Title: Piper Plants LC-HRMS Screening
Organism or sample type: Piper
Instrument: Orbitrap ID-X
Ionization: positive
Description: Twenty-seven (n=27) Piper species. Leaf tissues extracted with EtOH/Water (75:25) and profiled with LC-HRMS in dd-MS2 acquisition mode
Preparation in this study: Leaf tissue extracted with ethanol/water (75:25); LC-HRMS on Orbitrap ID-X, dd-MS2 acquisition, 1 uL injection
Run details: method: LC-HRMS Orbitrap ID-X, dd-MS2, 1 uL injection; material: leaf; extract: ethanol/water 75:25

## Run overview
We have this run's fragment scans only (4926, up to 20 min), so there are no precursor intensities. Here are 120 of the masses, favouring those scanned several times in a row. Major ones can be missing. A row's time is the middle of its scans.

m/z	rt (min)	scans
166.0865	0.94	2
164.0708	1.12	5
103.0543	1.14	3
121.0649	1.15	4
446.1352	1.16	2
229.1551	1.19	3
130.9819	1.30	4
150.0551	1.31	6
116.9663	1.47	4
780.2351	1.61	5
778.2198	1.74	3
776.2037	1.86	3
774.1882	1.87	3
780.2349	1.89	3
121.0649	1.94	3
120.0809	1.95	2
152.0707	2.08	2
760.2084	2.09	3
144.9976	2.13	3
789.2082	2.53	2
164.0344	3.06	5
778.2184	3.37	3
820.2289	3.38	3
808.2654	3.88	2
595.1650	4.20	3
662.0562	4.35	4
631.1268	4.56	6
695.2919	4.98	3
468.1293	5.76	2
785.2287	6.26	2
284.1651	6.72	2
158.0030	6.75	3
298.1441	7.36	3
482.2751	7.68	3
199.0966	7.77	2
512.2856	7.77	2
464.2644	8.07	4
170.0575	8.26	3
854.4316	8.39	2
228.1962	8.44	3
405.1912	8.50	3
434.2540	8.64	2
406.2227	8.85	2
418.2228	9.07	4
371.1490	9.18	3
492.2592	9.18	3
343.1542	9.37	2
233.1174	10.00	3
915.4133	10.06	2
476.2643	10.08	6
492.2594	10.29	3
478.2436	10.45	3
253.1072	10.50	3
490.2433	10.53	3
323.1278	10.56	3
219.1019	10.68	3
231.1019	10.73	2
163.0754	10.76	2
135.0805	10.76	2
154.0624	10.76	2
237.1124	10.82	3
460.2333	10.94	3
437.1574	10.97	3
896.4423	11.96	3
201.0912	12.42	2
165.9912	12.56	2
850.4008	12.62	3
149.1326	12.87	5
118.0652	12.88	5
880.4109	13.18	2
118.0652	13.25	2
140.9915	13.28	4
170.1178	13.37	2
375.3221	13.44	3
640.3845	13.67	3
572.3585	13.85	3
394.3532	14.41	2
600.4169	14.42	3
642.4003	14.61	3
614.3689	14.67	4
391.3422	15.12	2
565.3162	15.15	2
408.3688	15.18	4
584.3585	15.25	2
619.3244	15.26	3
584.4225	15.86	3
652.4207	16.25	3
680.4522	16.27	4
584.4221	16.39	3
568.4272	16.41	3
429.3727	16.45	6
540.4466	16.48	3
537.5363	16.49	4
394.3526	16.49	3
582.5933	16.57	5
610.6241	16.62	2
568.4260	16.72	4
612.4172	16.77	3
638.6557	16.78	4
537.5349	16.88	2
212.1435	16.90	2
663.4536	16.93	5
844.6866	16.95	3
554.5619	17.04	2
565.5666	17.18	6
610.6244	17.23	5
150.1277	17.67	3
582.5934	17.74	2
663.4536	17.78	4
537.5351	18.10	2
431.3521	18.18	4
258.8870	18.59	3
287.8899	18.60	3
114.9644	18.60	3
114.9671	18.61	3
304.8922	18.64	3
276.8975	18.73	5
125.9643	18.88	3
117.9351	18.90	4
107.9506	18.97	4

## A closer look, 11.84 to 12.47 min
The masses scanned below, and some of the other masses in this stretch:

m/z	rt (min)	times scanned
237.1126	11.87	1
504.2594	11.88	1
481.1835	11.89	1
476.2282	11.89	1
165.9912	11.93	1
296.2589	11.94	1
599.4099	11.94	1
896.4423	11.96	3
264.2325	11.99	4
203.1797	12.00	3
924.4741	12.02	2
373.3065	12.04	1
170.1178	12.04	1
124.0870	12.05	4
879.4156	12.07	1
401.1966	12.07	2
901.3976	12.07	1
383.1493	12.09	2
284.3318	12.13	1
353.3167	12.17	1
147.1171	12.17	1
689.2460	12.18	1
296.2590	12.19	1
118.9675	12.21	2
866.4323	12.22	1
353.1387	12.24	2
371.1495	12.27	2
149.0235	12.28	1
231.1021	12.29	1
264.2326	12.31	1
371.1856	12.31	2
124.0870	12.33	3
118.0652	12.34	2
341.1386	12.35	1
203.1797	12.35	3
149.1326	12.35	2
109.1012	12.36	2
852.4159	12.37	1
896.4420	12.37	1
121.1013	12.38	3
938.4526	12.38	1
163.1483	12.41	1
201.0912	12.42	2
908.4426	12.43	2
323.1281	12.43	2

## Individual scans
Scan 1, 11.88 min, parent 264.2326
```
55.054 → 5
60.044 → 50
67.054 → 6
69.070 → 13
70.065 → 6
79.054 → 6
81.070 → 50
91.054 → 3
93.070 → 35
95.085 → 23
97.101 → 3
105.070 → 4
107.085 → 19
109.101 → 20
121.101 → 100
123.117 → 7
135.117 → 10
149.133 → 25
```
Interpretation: Composition C17H30NO+; not identified further. Confidence 1.00. Likely class: Prenol lipids.
Chance of each structure for C17H29NO [M+H]+: CC(=O)NC1(C)CCC(C(C)=CC=CC(C)C)CC1, p=0.16; CC(=O)NC(C)(CCC=C(C)C)C1CC=C(C)CC1 (in silico), p=0.06; CC(=O)NC12CCCC(C)(CCC3C1CC3(C)C)C2, p=0.04; none of these, p=0.74
Peak formulas, by exact mass: 55.054 = C4H7+; 60.044 = C2H6NO+; 67.054 = C5H7+ (C12H23NO lost); 69.070 = C5H9+ (C12H21NO lost); 70.065 = C4H8N+ (C13H22O lost); 79.054 = C6H7+ (C11H23NO lost); 81.070 = C6H9+ (C11H21NO lost); 93.070 = C7H9+ (C10H21NO lost); 95.085 = C7H11+ (C10H19NO lost); 105.070 = C8H9+ (C9H21NO lost); 107.085 = C8H11+ (C9H19NO lost); 109.101 = C8H13+ (C9H17NO lost); 121.101 = C9H13+ (C8H17NO lost); 123.117 = C9H15+ (C8H15NO lost); 135.117 = C10H15+ (C7H15NO lost); 149.133 = C11H17+ (C6H13NO lost)

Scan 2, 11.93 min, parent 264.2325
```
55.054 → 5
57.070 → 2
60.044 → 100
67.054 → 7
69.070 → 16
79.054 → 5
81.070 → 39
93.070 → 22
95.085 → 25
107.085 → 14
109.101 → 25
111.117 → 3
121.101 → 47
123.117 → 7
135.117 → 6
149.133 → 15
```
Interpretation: Composition C17H30NO+; not identified further. Confidence 1.00. Likely class: Prenol lipids.
Peak formulas, by exact mass: 55.054 = C4H7+; 60.044 = C2H6NO+; 67.054 = C5H7+ (C12H23NO lost); 69.070 = C5H9+ (C12H21NO lost); 79.054 = C6H7+ (C11H23NO lost); 81.070 = C6H9+ (C11H21NO lost); 93.070 = C7H9+ (C10H21NO lost); 95.085 = C7H11+ (C10H19NO lost); 107.085 = C8H11+ (C9H19NO lost); 109.101 = C8H13+ (C9H17NO lost); 121.101 = C9H13+ (C8H17NO lost); 123.117 = C9H15+ (C8H15NO lost); 135.117 = C10H15+ (C7H15NO lost); 149.133 = C11H17+ (C6H13NO lost)

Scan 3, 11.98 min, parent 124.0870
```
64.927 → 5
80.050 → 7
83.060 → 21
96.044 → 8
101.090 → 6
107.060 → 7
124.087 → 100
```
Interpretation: Composition C6H10N3+; not identified further. Confidence 1.00.
Peak formulas, by exact mass: 80.050 = C5H6N+ (CH4N2 lost); 83.060 = C4H7N2+ (C2H3N lost); 107.060 = C6H7N2+ (NH3 lost); 124.087 = C6H10N3+ precursor

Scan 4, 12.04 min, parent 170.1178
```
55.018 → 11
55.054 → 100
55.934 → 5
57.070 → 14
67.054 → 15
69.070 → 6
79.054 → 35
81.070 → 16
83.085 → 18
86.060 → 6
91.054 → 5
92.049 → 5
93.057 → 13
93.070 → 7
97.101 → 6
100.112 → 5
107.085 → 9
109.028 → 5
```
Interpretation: Level 3: related to the [M+H-H2O]+ ion of Azelaic acid, O=C(O)CCCCCCCC(=O)O, with +HN -O (-0.9840 Da). Ion formula C9H16NO2+. The link is tentative.
Peak formulas, by exact mass: 55.018 = C3H3O+ (C6H13NO lost); 55.054 = C4H7+ (C5H9NO2 lost); 67.054 = C5H7+ (C4H9NO2 lost); 69.070 = C5H9+ (C4H7NO2 lost); 79.054 = C6H7+ (C3H9NO2 lost); 81.070 = C6H9+ (C3H7NO2 lost); 83.085 = C6H11+ (C3H5NO2 lost); 86.060 = C4H8NO+ (C5H8O lost); 91.054 = C7H7+; 93.070 = C7H9+ (C2H7NO2 lost); 97.101 = C7H13+ (C2H3NO2 lost); 100.112 = C6H14N+ (C3H2O2 lost); 107.085 = C8H11+ (CH5NO2 lost)

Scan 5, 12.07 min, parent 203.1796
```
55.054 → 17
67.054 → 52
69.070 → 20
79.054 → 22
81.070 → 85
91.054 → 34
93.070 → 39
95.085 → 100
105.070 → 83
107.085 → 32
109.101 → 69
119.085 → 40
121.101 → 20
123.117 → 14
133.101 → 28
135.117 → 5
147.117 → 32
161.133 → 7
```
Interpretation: Composition C15H23+; not identified further. Confidence 1.00.
Peak formulas, by exact mass: 55.054 = C4H7+ (C11H16 lost); 67.054 = C5H7+ (C10H16 lost); 69.070 = C5H9+ (C10H14 lost); 79.054 = C6H7+ (C9H16 lost); 81.070 = C6H9+ (C9H14 lost); 91.054 = C7H7+ (C8H16 lost); 93.070 = C7H9+ (C8H14 lost); 95.085 = C7H11+ (C8H12 lost); 105.070 = C8H9+ (C7H14 lost); 107.085 = C8H11+ (C7H12 lost); 109.101 = C8H13+ (C7H10 lost); 119.085 = C9H11+ (C6H12 lost); 121.101 = C9H13+ (C6H10 lost); 123.117 = C9H15+ (C6H8 lost); 133.101 = C10H13+ (C5H10 lost); 135.117 = C10H15+ (C5H8 lost); 147.117 = C11H15+ (C4H8 lost); 161.133 = C12H17+ (C3H6 lost)

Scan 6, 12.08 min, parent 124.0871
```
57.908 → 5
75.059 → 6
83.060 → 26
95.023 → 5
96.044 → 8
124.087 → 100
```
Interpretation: Composition C6H10N3+; not identified further. Confidence 0.99.
Peak formulas, by exact mass: 83.060 = C4H7N2+ (C2H3N lost); 124.087 = C6H10N3+ precursor

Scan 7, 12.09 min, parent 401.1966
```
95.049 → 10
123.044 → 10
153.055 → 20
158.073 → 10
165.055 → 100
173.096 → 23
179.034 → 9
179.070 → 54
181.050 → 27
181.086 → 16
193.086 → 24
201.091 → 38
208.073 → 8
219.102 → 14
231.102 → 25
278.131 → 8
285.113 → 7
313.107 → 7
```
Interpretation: Composition C23H29O6+; not identified further. Confidence 0.98.
Peak formulas, by exact mass: 95.049 = C6H7O+; 123.044 = C7H7O2+; 153.055 = C8H9O3+; 165.055 = C9H9O3+; 173.096 = C12H13O+; 179.034 = C9H7O4+; 179.070 = C10H11O3+; 181.050 = C9H9O4+; 181.086 = C10H13O3+; 193.086 = C11H13O3+; 201.091 = C13H13O2+; 219.102 = C13H15O3+ (C10H14O3 lost); 231.102 = C14H15O3+ (C9H14O3 lost); 285.113 = C17H17O4+ (C6H12O2 lost); 313.107 = C18H17O5+ (C5H12O lost)

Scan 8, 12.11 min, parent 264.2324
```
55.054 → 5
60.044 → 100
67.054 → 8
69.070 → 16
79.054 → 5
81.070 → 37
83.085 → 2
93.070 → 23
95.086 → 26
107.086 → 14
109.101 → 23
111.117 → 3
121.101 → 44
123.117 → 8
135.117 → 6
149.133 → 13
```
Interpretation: Composition C17H30NO+; not identified further. Confidence 1.00. Likely class: Prenol lipids.
Peak formulas, by exact mass: 55.054 = C4H7+; 60.044 = C2H6NO+; 67.054 = C5H7+ (C12H23NO lost); 69.070 = C5H9+ (C12H21NO lost); 79.054 = C6H7+ (C11H23NO lost); 81.070 = C6H9+ (C11H21NO lost); 93.070 = C7H9+ (C10H21NO lost); 95.086 = C7H11+ (C10H19NO lost); 107.086 = C8H11+ (C9H19NO lost); 109.101 = C8H13+ (C9H17NO lost); 121.101 = C9H13+ (C8H17NO lost); 123.117 = C9H15+ (C8H15NO lost); 135.117 = C10H15+ (C7H15NO lost); 149.133 = C11H17+ (C6H13NO lost)

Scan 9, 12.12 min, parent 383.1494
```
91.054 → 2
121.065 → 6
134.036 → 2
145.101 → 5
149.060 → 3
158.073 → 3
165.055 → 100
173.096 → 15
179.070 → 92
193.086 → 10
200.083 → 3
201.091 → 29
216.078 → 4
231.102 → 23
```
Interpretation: Composition C22H23O6+; not identified further. Confidence 0.99.
Peak formulas, by exact mass: 121.065 = C8H9O+; 145.101 = C11H13+; 165.055 = C9H9O3+; 173.096 = C12H13O+; 179.070 = C10H11O3+; 193.086 = C11H13O3+ (C11H10O3 lost); 201.091 = C13H13O2+ (C9H10O4 lost); 231.102 = C14H15O3+ (C8H8O3 lost)

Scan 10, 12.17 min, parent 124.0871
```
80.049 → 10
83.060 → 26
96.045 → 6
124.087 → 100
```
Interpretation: Composition C6H10N3+; not identified further. Confidence 0.99.
Peak formulas, by exact mass: 80.049 = C5H6N+ (CH4N2 lost); 83.060 = C4H7N2+ (C2H3N lost); 124.087 = C6H10N3+ precursor

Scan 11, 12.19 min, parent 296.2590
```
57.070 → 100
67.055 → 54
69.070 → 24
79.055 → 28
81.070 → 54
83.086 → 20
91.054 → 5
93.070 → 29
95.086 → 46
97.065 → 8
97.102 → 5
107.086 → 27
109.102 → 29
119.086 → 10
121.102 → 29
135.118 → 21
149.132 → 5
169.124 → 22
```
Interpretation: Composition C18H34NO2+; not identified further. Confidence 0.99.
Peak formulas, by exact mass: 57.070 = C4H9+; 67.055 = C5H7+; 69.070 = C5H9+; 79.055 = C6H7+; 81.070 = C6H9+; 83.086 = C6H11+; 91.054 = C7H7+; 93.070 = C7H9+; 95.086 = C7H11+; 97.065 = C6H9O+ (C12H25NO lost); 97.102 = C7H13+ (C11H21NO2 lost); 107.086 = C8H11+ (C10H23NO2 lost); 109.102 = C8H13+ (C10H21NO2 lost); 119.086 = C9H11+; 121.102 = C9H13+ (C9H21NO2 lost); 149.132 = C11H17+ (C7H17NO2 lost)

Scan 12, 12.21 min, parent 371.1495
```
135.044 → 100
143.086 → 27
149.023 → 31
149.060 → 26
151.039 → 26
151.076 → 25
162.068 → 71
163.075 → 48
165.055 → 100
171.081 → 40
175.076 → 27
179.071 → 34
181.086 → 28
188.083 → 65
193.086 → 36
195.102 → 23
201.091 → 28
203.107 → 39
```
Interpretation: Composition C21H23O6+; not identified further. Confidence 0.99.
Peak formulas, by exact mass: 135.044 = C8H7O2+; 143.086 = C11H11+; 149.023 = C8H5O3+; 149.060 = C9H9O2+; 151.039 = C8H7O3+; 151.076 = C9H11O2+; 162.068 = C10H10O2+•; 163.075 = C10H11O2+; 165.055 = C9H9O3+; 171.081 = C12H11O+; 175.076 = C11H11O2+ (C10H12O4 lost); 179.071 = C10H11O3+ (C11H12O3 lost); 181.086 = C10H13O3+ (C11H10O3 lost); 188.083 = C12H12O2+•; 193.086 = C11H13O3+ (C10H10O3 lost); 195.102 = C11H15O3+ (C10H8O3 lost); 201.091 = C13H13O2+ (C8H10O4 lost); 203.107 = C13H15O2+ (C8H8O4 lost)

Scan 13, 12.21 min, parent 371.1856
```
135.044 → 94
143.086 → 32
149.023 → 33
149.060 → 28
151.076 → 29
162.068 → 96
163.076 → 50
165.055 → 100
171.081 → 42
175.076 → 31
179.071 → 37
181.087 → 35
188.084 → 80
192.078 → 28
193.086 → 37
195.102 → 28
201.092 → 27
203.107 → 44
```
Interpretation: C22H27O5+; most likely C22H26O5 as [M+H]+. No structure assigned. Confidence 0.92.
Chance of each structure for C22H26O5 [M+H]+: CC=Cc1cc2c(cc1OC)OC(c1cc(OC)c(OC)c(OC)c1)C2C, p=0.18; C=CCc1cc(OC)c2c(c1)C(C)C(c1cc(OC)c(OC)c(OC)c1)O2 (in silico), p=0.03; none of these, p=0.79
Peak formulas, by exact mass: 135.044 = C8H7O2+; 143.086 = C11H11+; 149.023 = C8H5O3+; 149.060 = C9H9O2+; 151.076 = C9H11O2+; 162.068 = C10H10O2+•; 163.076 = C10H11O2+; 165.055 = C9H9O3+; 171.081 = C12H11O+; 175.076 = C11H11O2+ (C11H16O3 lost); 179.071 = C10H11O3+ (C12H16O2 lost); 181.087 = C10H13O3+ (C12H14O2 lost); 188.084 = C12H12O2+•; 192.078 = C11H12O3+•; 193.086 = C11H13O3+ (C11H14O2 lost); 195.102 = C11H15O3+ (C11H12O2 lost); 201.092 = C13H13O2+ (C9H14O3 lost); 203.107 = C13H15O2+ (C9H12O3 lost)

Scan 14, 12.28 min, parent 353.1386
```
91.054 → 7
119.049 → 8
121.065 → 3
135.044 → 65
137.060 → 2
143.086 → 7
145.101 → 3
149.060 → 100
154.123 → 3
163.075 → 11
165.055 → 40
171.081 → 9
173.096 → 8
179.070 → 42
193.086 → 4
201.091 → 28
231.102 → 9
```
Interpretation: Composition C21H21O5+; not identified further. Confidence 0.99.
Peak formulas, by exact mass: 91.054 = C7H7+; 119.049 = C8H7O+; 135.044 = C8H7O2+; 143.086 = C11H11+; 149.060 = C9H9O2+; 163.075 = C10H11O2+ (C11H10O3 lost); 165.055 = C9H9O3+ (C12H12O2 lost); 171.081 = C12H11O+ (C9H10O4 lost); 173.096 = C12H13O+ (C9H8O4 lost); 179.070 = C10H11O3+ (C11H10O2 lost); 201.091 = C13H13O2+ (C8H8O3 lost); 231.102 = C14H15O3+ (C7H6O2 lost)

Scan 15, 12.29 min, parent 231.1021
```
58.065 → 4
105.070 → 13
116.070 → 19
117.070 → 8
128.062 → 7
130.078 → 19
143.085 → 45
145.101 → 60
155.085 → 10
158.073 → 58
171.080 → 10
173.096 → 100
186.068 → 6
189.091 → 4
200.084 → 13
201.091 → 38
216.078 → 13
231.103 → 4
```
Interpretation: Composition C14H15O3+; not identified further. Confidence 0.99.
Peak formulas, by exact mass: 105.070 = C8H9+ (C6H6O3 lost); 117.070 = C9H9+ (C5H6O3 lost); 130.078 = C10H10+•; 143.085 = C11H11+ (C3H4O3 lost); 145.101 = C11H13+ (C3H2O3 lost); 155.085 = C12H11+ (C2H4O3 lost); 158.073 = C11H10O+•; 171.080 = C12H11O+ (C2H4O2 lost); 173.096 = C12H13O+ (C2H2O2 lost); 189.091 = C12H13O2+ (C2H2O lost); 200.084 = C13H12O2+•; 201.091 = C13H13O2+ (CH2O lost); 216.078 = C13H12O3+•; 231.103 = C14H15O3+ precursor

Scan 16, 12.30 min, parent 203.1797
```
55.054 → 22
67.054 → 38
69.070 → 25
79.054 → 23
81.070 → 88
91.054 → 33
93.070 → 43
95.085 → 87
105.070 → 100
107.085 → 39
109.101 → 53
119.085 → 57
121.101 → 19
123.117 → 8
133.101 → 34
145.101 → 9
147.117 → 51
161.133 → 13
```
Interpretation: Composition C15H23+; not identified further. Confidence 1.00.
Peak formulas, by exact mass: 55.054 = C4H7+ (C11H16 lost); 67.054 = C5H7+ (C10H16 lost); 69.070 = C5H9+ (C10H14 lost); 79.054 = C6H7+ (C9H16 lost); 81.070 = C6H9+ (C9H14 lost); 91.054 = C7H7+ (C8H16 lost); 93.070 = C7H9+ (C8H14 lost); 95.085 = C7H11+ (C8H12 lost); 105.070 = C8H9+ (C7H14 lost); 107.085 = C8H11+ (C7H12 lost); 109.101 = C8H13+ (C7H10 lost); 119.085 = C9H11+ (C6H12 lost); 121.101 = C9H13+ (C6H10 lost); 123.117 = C9H15+ (C6H8 lost); 133.101 = C10H13+ (C5H10 lost); 145.101 = C11H13+ (C4H10 lost); 147.117 = C11H15+ (C4H8 lost); 161.133 = C12H17+ (C3H6 lost)

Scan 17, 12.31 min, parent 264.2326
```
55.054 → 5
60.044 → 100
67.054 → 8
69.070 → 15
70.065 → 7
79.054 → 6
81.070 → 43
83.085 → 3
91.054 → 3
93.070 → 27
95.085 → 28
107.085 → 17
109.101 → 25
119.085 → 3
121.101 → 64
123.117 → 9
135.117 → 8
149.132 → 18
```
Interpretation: Composition C17H30NO+; not identified further. Confidence 1.00. Likely class: Prenol lipids.
Peak formulas, by exact mass: 55.054 = C4H7+; 60.044 = C2H6NO+; 67.054 = C5H7+ (C12H23NO lost); 69.070 = C5H9+ (C12H21NO lost); 70.065 = C4H8N+ (C13H22O lost); 79.054 = C6H7+ (C11H23NO lost); 81.070 = C6H9+ (C11H21NO lost); 93.070 = C7H9+ (C10H21NO lost); 95.085 = C7H11+ (C10H19NO lost); 107.085 = C8H11+ (C9H19NO lost); 109.101 = C8H13+ (C9H17NO lost); 121.101 = C9H13+ (C8H17NO lost); 123.117 = C9H15+ (C8H15NO lost); 135.117 = C10H15+ (C7H15NO lost); 149.132 = C11H17+ (C6H13NO lost)

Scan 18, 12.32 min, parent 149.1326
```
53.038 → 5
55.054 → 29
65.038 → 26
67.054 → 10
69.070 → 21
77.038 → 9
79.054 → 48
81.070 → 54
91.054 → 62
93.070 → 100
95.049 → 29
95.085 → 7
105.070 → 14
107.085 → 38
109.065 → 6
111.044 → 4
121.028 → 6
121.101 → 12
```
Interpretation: Composition C11H17+; not identified further. Confidence 1.00.
Peak formulas, by exact mass: 53.038 = C4H5+ (C7H12 lost); 55.054 = C4H7+ (C7H10 lost); 65.038 = C5H5+ (C6H12 lost); 67.054 = C5H7+ (C6H10 lost); 69.070 = C5H9+ (C6H8 lost); 77.038 = C6H5+ (C5H12 lost); 79.054 = C6H7+ (C5H10 lost); 81.070 = C6H9+ (C5H8 lost); 91.054 = C7H7+ (C4H10 lost); 93.070 = C7H9+ (C4H8 lost); 95.085 = C7H11+ (C4H6 lost); 105.070 = C8H9+ (C3H8 lost); 107.085 = C8H11+ (C3H6 lost); 121.101 = C9H13+ (C2H4 lost)

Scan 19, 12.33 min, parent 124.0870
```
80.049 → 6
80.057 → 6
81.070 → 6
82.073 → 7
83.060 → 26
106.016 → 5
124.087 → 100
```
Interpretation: Composition C6H10N3+; not identified further. Confidence 0.99.
Peak formulas, by exact mass: 80.049 = C5H6N+ (CH4N2 lost); 83.060 = C4H7N2+ (C2H3N lost); 124.087 = C6H10N3+ precursor

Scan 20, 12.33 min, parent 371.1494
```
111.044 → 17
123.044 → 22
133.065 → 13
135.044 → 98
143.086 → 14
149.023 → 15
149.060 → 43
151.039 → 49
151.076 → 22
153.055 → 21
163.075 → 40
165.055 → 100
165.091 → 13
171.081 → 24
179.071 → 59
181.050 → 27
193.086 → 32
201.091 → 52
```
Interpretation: Composition C21H23O6+; not identified further. Confidence 0.91.
Peak formulas, by exact mass: 111.044 = C6H7O2+; 123.044 = C7H7O2+; 133.065 = C9H9O+; 135.044 = C8H7O2+; 143.086 = C11H11+; 149.023 = C8H5O3+; 149.060 = C9H9O2+; 151.039 = C8H7O3+; 151.076 = C9H11O2+; 153.055 = C8H9O3+; 163.075 = C10H11O2+; 165.055 = C9H9O3+; 165.091 = C10H13O2+; 171.081 = C12H11O+; 179.071 = C10H11O3+ (C11H12O3 lost); 181.050 = C9H9O4+ (C12H14O2 lost); 193.086 = C11H13O3+ (C10H10O3 lost); 201.091 = C13H13O2+ (C8H10O4 lost)

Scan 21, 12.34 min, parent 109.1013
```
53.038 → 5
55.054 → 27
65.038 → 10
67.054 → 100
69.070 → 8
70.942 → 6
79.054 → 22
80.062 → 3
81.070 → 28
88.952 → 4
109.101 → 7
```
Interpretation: Composition C8H13+; not identified further. Confidence 1.00.
Peak formulas, by exact mass: 53.038 = C4H5+ (C4H8 lost); 55.054 = C4H7+ (C4H6 lost); 65.038 = C5H5+ (C3H8 lost); 67.054 = C5H7+ (C3H6 lost); 69.070 = C5H9+ (C3H4 lost); 79.054 = C6H7+ (C2H6 lost); 81.070 = C6H9+ (C2H4 lost); 109.101 = C8H13+ precursor

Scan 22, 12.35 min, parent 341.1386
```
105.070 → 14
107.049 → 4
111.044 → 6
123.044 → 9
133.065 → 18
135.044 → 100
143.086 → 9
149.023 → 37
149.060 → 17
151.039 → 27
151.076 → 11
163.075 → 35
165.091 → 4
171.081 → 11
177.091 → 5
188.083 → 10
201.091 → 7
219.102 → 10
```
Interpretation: Composition C20H21O5+; not identified further. Confidence 1.00.
Peak formulas, by exact mass: 105.070 = C8H9+; 107.049 = C7H7O+; 111.044 = C6H7O2+; 123.044 = C7H7O2+; 133.065 = C9H9O+; 135.044 = C8H7O2+; 143.086 = C11H11+ (C9H10O5 lost); 149.023 = C8H5O3+ (C12H16O2 lost); 149.060 = C9H9O2+ (C11H12O3 lost); 151.039 = C8H7O3+ (C12H14O2 lost); 151.076 = C9H11O2+ (C11H10O3 lost); 163.075 = C10H11O2+ (C10H10O3 lost); 165.091 = C10H13O2+ (C10H8O3 lost); 171.081 = C12H11O+ (C8H10O4 lost); 177.091 = C11H13O2+ (C9H8O3 lost); 188.083 = C12H12O2+•; 201.091 = C13H13O2+ (C7H8O3 lost); 219.102 = C13H15O3+ (C7H6O2 lost)

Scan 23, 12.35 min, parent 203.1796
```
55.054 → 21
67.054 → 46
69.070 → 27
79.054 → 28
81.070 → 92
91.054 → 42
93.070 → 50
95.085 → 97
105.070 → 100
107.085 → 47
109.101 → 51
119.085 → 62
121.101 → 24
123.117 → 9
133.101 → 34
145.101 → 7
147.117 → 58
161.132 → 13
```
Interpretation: Composition C15H23+; not identified further. Confidence 1.00.
Peak formulas, by exact mass: 55.054 = C4H7+ (C11H16 lost); 67.054 = C5H7+ (C10H16 lost); 69.070 = C5H9+ (C10H14 lost); 79.054 = C6H7+ (C9H16 lost); 81.070 = C6H9+ (C9H14 lost); 91.054 = C7H7+ (C8H16 lost); 93.070 = C7H9+ (C8H14 lost); 95.085 = C7H11+ (C8H12 lost); 105.070 = C8H9+ (C7H14 lost); 107.085 = C8H11+ (C7H12 lost); 109.101 = C8H13+ (C7H10 lost); 119.085 = C9H11+ (C6H12 lost); 121.101 = C9H13+ (C6H10 lost); 123.117 = C9H15+ (C6H8 lost); 133.101 = C10H13+ (C5H10 lost); 145.101 = C11H13+ (C4H10 lost); 147.117 = C11H15+ (C4H8 lost); 161.132 = C12H17+ (C3H6 lost)

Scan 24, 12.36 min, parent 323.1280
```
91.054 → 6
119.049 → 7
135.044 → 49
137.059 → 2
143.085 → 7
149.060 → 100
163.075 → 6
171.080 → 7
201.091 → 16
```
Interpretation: Composition C20H19O4+; not identified further. Confidence 1.00.
Peak formulas, by exact mass: 91.054 = C7H7+; 119.049 = C8H7O+; 135.044 = C8H7O2+ (C12H12O2 lost); 143.085 = C11H11+ (C9H8O4 lost); 149.060 = C9H9O2+ (C11H10O2 lost); 163.075 = C10H11O2+ (C10H8O2 lost); 171.080 = C12H11O+ (C8H8O3 lost); 201.091 = C13H13O2+ (C7H6O2 lost)

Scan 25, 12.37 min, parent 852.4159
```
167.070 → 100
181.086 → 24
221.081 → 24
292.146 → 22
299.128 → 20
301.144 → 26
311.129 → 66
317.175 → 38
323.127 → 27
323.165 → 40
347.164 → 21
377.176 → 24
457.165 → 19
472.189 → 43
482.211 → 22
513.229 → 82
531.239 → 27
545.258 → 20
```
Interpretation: Small ions: 167.070 C9H11O3+.

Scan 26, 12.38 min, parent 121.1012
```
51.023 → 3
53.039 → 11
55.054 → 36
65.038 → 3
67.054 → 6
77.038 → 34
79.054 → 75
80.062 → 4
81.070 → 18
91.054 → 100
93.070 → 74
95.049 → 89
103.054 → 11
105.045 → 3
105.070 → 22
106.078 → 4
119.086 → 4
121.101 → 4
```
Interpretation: Composition C9H13+; not identified further. Confidence 1.00.
Peak formulas, by exact mass: 53.039 = C4H5+ (C5H8 lost); 55.054 = C4H7+ (C5H6 lost); 67.054 = C5H7+ (C4H6 lost); 77.038 = C6H5+ (C3H8 lost); 79.054 = C6H7+ (C3H6 lost); 81.070 = C6H9+ (C3H4 lost); 91.054 = C7H7+ (C2H6 lost); 93.070 = C7H9+ (C2H4 lost); 105.070 = C8H9+ (CH4 lost); 121.101 = C9H13+ precursor

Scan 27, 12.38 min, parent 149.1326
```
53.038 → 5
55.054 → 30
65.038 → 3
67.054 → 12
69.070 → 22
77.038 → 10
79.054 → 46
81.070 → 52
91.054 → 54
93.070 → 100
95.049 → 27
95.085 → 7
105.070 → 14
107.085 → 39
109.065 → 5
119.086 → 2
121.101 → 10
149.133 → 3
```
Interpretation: Composition C11H17+; not identified further. Confidence 1.00.
Peak formulas, by exact mass: 53.038 = C4H5+ (C7H12 lost); 55.054 = C4H7+ (C7H10 lost); 67.054 = C5H7+ (C6H10 lost); 69.070 = C5H9+ (C6H8 lost); 77.038 = C6H5+ (C5H12 lost); 79.054 = C6H7+ (C5H10 lost); 81.070 = C6H9+ (C5H8 lost); 91.054 = C7H7+ (C4H10 lost); 93.070 = C7H9+ (C4H8 lost); 95.085 = C7H11+ (C4H6 lost); 105.070 = C8H9+ (C3H8 lost); 107.085 = C8H11+ (C3H6 lost); 121.101 = C9H13+ (C2H4 lost); 149.133 = C11H17+ precursor

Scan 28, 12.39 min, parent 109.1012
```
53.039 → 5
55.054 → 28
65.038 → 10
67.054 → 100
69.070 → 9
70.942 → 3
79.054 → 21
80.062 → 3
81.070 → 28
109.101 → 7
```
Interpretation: Composition C8H13+; not identified further. Confidence 1.00.
Peak formulas, by exact mass: 53.039 = C4H5+ (C4H8 lost); 55.054 = C4H7+ (C4H6 lost); 65.038 = C5H5+ (C3H8 lost); 67.054 = C5H7+ (C3H6 lost); 69.070 = C5H9+ (C3H4 lost); 79.054 = C6H7+ (C2H6 lost); 81.070 = C6H9+ (C2H4 lost); 109.101 = C8H13+ precursor

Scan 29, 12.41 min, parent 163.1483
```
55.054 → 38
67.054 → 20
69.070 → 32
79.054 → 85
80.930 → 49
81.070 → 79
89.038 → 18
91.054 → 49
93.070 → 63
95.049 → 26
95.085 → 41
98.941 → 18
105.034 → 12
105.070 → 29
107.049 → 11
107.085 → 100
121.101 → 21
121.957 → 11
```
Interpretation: Composition C12H19+; not identified further. Confidence 0.99.
Peak formulas, by exact mass: 55.054 = C4H7+ (C8H12 lost); 67.054 = C5H7+ (C7H12 lost); 69.070 = C5H9+ (C7H10 lost); 79.054 = C6H7+ (C6H12 lost); 81.070 = C6H9+ (C6H10 lost); 91.054 = C7H7+ (C5H12 lost); 93.070 = C7H9+ (C5H10 lost); 95.085 = C7H11+ (C5H8 lost); 105.070 = C8H9+ (C4H10 lost); 107.085 = C8H11+ (C4H8 lost); 121.101 = C9H13+ (C3H6 lost)

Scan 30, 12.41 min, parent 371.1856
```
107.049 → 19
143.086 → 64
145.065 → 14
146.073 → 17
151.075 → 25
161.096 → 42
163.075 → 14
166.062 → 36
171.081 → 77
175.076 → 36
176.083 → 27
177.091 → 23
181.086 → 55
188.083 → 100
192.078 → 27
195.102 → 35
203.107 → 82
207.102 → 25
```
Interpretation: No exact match. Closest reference: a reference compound, CC=Cc1cc(OC)c2c(c1)C(C)C(c1cc(OC)c3c(c1)OCO3)O2 ([M+H]+ 355.1540), shifted by +16.0313 (+CH4). Ion C22H27O5+, neutral C22H26O5. The link is tentative.
Peak formulas, by exact mass: 107.049 = C7H7O+; 143.086 = C11H11+; 145.065 = C10H9O+; 146.073 = C10H10O+•; 151.075 = C9H11O2+; 161.096 = C11H13O+; 163.075 = C10H11O2+; 171.081 = C12H11O+; 175.076 = C11H11O2+ (C11H16O3 lost); 177.091 = C11H13O2+ (C11H14O3 lost); 181.086 = C10H13O3+ (C12H14O2 lost); 188.083 = C12H12O2+•; 192.078 = C11H12O3+•; 195.102 = C11H15O3+ (C11H12O2 lost); 203.107 = C13H15O2+ (C9H12O3 lost); 207.102 = C12H15O3+ (C10H12O2 lost)

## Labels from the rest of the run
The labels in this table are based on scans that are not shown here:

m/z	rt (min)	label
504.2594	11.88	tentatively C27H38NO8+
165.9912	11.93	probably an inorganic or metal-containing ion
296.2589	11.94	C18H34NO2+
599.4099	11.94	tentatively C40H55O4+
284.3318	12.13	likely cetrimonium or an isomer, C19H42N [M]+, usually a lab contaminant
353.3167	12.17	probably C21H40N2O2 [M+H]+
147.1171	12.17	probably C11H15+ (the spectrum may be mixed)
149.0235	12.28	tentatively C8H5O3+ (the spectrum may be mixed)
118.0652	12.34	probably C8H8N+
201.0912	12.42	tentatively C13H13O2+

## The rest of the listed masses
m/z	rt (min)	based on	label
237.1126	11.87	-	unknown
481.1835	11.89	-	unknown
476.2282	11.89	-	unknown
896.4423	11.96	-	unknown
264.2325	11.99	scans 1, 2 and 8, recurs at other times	C17H30NO+ (perhaps background, or a peak's tail)
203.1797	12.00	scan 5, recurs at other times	C15H23+ (perhaps background, or a peak's tail)
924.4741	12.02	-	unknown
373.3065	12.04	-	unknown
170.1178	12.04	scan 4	C9H16NO2+
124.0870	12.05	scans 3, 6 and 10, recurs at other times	C6H10N3+ (perhaps background, or a peak's tail)
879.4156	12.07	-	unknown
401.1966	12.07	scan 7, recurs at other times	C23H29O6+ (perhaps background, or a peak's tail)
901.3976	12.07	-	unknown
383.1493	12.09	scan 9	C22H23O6+
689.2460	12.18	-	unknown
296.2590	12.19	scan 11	C18H34NO2+
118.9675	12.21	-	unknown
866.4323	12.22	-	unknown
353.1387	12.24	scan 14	C21H21O5+
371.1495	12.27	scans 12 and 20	C21H23O6+
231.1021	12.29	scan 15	C14H15O3+
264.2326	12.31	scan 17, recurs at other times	C17H30NO+ (perhaps background, or a peak's tail)
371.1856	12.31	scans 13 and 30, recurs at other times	probably C22H26O5 [M+H]+ (perhaps background, or a peak's tail)
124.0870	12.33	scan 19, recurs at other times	C6H10N3+ (perhaps background, or a peak's tail)
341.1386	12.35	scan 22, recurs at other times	C20H21O5+ (perhaps background, or a peak's tail)
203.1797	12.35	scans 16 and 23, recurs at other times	C15H23+ (perhaps background, or a peak's tail)
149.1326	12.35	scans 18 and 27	C11H17+
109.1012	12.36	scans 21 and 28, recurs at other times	C8H13+ (perhaps background, or a peak's tail)
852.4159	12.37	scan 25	unknown
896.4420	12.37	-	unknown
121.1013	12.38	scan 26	C9H13+
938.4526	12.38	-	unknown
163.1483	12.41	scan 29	C12H19+
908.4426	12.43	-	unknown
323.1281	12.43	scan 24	C20H19O4+